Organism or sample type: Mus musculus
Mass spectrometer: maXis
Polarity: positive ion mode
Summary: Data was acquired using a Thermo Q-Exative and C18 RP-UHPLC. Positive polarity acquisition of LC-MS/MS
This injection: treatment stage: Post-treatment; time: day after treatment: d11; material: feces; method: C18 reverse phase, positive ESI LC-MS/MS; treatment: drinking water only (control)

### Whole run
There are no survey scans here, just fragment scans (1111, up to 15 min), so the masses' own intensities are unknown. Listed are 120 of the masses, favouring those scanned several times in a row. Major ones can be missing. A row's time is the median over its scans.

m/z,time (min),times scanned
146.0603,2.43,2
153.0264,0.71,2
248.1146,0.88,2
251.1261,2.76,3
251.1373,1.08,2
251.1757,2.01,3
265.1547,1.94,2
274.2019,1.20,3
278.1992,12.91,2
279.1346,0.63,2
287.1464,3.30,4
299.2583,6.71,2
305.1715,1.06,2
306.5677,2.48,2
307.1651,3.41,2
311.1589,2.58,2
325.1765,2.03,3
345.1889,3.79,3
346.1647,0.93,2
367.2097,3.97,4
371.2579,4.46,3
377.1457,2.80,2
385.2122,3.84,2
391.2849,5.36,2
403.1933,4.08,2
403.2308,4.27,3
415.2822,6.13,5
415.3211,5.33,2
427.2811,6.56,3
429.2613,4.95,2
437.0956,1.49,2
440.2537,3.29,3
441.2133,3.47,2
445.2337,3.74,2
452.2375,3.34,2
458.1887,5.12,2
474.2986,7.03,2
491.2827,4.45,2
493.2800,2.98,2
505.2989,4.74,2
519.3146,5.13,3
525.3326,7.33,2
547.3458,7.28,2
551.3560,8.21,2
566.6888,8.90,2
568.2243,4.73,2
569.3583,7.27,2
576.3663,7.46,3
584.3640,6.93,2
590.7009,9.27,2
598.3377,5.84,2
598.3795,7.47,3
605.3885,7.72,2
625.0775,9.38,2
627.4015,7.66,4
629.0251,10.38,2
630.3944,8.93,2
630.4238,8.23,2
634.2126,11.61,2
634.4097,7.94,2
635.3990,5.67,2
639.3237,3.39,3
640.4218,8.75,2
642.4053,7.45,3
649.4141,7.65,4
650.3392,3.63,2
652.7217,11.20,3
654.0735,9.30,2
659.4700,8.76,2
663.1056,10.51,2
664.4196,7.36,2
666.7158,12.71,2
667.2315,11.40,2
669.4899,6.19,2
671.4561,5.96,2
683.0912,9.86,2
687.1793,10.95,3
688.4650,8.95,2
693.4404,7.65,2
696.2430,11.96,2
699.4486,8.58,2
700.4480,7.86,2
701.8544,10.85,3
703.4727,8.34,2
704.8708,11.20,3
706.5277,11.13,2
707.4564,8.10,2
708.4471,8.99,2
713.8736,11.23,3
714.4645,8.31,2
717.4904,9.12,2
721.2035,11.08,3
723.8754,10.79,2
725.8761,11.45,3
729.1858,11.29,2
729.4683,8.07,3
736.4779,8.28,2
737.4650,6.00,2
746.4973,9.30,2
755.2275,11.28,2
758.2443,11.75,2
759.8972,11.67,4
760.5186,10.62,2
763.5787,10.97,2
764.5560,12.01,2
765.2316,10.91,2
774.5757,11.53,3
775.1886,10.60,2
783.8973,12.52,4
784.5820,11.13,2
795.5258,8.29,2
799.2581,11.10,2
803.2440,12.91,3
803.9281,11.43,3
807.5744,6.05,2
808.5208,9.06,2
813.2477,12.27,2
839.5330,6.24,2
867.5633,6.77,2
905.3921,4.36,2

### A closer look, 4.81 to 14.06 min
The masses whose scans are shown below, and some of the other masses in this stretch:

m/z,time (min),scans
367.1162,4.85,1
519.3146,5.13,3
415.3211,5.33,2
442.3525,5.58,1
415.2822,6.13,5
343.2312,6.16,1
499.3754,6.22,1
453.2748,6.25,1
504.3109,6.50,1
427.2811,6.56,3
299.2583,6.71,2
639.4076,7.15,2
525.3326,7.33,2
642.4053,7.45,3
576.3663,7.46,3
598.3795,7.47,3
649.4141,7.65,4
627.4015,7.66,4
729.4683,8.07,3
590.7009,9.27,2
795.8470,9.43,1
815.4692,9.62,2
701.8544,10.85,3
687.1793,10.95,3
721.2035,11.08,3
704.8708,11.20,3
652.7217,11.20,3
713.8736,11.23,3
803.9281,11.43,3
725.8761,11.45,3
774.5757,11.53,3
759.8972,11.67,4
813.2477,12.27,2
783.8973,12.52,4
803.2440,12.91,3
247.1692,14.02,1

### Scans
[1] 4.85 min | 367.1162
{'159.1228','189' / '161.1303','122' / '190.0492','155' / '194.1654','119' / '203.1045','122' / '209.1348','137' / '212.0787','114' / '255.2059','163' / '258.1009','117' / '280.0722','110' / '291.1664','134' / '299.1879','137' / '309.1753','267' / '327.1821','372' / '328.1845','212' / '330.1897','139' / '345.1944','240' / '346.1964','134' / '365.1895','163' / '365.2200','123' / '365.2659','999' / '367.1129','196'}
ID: Ion formula C19H20NaO6+; adduct and structure open. This ion alone may not settle the call. Some main peaks are unassigned, so the spectrum may be mixed.

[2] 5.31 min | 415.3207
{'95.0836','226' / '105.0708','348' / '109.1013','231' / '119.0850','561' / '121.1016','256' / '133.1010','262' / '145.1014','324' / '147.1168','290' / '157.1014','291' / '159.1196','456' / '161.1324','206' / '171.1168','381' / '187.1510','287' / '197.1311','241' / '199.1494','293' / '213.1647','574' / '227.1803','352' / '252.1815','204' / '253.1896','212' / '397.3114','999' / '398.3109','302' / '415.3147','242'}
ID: Ion formula C27H43O3+; adduct and structure open. Likely class: Steroids and steroid derivatives.
Annotated peaks:
105.0708 C8H9+
109.1013 C8H13+
119.0850 C9H11+
121.1016 C9H13+
133.1010 C10H13+
145.1014 C11H13+
147.1168 C11H15+
157.1014 C12H13+
161.1324 C12H17+
171.1168 C13H15+
213.1647 C16H21+
227.1803 C17H23+ loss of C10H20O3
397.3114 C27H41O2+ loss of H2O

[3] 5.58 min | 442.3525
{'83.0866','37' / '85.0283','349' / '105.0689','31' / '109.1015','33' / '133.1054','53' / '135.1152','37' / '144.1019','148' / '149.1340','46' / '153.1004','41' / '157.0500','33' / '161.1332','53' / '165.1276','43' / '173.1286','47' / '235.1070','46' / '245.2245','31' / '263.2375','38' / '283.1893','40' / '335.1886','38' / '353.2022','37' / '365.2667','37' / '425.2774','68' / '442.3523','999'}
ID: acylcarnitine; CAR 18:1;O; C25H47NO5; [M+H]+.
Annotated peaks:
85.0283 C4H5O2+
105.0689 C8H9+
109.1015 C8H13+
144.1019 C7H14NO2+
157.0500 C7H9O4+
161.1332 C12H17+
165.1276 C11H17O+
263.2375 C18H31O+ loss of C7H17NO4
283.1893 C16H27O4+ loss of C9H21NO
365.2667 C22H37O4+
442.3523 C25H48NO5+ (precursor)

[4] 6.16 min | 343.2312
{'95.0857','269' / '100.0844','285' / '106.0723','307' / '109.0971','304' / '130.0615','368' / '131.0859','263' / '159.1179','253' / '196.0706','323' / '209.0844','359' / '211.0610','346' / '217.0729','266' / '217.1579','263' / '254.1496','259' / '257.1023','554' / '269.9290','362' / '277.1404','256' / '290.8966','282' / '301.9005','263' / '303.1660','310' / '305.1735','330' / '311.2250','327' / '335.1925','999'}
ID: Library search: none. No formula scored well. By mass alone: 131.0859 C10H11+, 95.0857 C7H11+.

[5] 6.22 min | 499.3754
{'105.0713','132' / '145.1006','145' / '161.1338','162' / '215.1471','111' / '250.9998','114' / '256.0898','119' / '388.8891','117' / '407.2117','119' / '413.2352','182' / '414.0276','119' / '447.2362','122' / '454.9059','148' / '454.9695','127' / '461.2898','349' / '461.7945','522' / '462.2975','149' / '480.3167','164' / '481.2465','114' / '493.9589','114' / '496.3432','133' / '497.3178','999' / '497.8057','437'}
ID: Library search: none. No formula scored well. By mass alone: 145.1006 C11H13+.

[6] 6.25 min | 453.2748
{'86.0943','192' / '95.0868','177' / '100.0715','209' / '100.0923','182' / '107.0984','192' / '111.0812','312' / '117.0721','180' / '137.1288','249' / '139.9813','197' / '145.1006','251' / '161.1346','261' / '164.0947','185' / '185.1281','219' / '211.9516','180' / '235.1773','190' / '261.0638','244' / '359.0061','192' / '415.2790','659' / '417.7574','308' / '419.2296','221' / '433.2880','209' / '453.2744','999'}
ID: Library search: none. No formula scored well. By mass alone: 145.1006 C11H13+, 111.0812 C7H11O+.

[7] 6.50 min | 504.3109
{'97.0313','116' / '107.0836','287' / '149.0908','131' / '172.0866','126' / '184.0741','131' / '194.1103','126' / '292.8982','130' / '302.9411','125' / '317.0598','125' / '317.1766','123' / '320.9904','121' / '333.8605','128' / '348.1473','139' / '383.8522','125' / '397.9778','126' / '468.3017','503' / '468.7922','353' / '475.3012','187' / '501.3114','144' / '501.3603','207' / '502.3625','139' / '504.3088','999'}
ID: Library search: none. No formula scored well. By mass alone: 172.0866 C10H10N3+.

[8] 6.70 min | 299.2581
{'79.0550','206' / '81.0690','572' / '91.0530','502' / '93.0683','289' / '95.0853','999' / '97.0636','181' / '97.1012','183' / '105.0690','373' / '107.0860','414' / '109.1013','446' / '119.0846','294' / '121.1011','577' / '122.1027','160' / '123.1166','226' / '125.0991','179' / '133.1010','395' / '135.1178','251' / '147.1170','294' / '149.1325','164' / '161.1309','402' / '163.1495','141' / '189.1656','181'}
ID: Ion formula C18H35O3+; adduct and structure open.
Annotated peaks:
79.0550 C6H7+
81.0690 C6H9+
95.0853 C7H11+
97.1012 C7H13+
105.0690 C8H9+
107.0860 C8H11+
109.1013 C8H13+ loss of C10H22O3
119.0846 C9H11+
121.1011 C9H13+
123.1166 C9H15+ loss of C9H20O3
133.1010 C10H13+
135.1178 C10H15+
147.1170 C11H15+
149.1325 C11H17+

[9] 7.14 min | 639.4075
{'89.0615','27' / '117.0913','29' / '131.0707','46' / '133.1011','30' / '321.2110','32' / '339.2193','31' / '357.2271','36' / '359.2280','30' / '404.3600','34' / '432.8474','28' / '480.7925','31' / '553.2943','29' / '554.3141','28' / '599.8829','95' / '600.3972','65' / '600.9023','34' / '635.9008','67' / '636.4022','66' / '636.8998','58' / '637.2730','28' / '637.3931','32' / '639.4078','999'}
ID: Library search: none. No formula scored well. By mass alone: 133.1011 C10H13+, 131.0707 C6H11O3+, 117.0913 C6H13O2+.

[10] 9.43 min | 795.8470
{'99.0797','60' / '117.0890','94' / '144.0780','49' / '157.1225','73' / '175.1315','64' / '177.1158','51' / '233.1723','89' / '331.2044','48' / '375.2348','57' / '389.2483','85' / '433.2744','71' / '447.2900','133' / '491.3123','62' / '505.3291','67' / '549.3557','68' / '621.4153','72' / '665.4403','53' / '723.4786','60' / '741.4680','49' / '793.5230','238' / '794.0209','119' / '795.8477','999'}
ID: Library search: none. No formula scored well. By mass alone: 157.1225 C9H17O2+.

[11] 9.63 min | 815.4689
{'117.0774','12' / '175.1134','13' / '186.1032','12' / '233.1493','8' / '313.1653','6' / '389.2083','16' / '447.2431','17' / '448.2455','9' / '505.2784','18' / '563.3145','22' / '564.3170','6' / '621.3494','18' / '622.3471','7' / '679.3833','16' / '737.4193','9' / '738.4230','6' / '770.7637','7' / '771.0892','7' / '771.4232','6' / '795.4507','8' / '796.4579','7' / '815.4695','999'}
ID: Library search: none. No formula scored well. Losses from the precursor: C6H6 to 737.4193.

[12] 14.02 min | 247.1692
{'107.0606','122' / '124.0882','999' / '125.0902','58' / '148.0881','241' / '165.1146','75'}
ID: Best ion formula, uncertain: C16H23O2+.
Annotated peaks:
148.0881 C10H12O+•

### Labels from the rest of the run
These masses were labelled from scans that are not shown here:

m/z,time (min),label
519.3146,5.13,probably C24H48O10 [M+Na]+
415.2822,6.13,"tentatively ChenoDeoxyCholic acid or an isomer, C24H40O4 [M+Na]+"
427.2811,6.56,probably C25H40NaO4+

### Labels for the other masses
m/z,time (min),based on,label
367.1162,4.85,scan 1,probably C19H20NaO6+ (the spectrum may be mixed)
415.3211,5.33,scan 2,C27H43O3+
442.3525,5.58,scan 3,"CAR 18:1;O, C25H47NO5 [M+H]+"
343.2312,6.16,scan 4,unknown
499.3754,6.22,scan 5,unknown
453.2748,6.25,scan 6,unknown
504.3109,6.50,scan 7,unknown
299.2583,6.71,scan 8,C18H35O3+
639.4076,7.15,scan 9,unknown
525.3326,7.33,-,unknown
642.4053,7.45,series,"likely an ethoxylated polymer, in a series 44.026 Da apart in neutral mass"
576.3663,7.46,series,"likely an ethoxylated polymer, in a series 44.026 Da apart in neutral mass"
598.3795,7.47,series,"likely an ethoxylated polymer, in a series 44.026 Da apart in neutral mass"
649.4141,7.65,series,"likely an ethoxylated polymer, in a series 44.026 Da apart in neutral mass"
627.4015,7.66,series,"likely an ethoxylated polymer, in a series 44.026 Da apart in neutral mass"
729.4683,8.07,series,"likely an ethoxylated polymer, in a series 44.026 Da apart in neutral mass"
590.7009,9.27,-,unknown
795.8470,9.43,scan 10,unknown
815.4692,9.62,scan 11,unknown
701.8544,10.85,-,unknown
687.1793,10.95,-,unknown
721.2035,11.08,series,"likely an ethoxylated polymer, in a series 44.026 Da apart in neutral mass"
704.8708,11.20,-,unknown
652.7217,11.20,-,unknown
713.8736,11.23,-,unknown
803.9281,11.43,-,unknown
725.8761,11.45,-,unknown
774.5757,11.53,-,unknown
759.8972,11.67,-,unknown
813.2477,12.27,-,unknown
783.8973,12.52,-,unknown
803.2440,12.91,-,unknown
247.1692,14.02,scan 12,tentatively C16H23O2+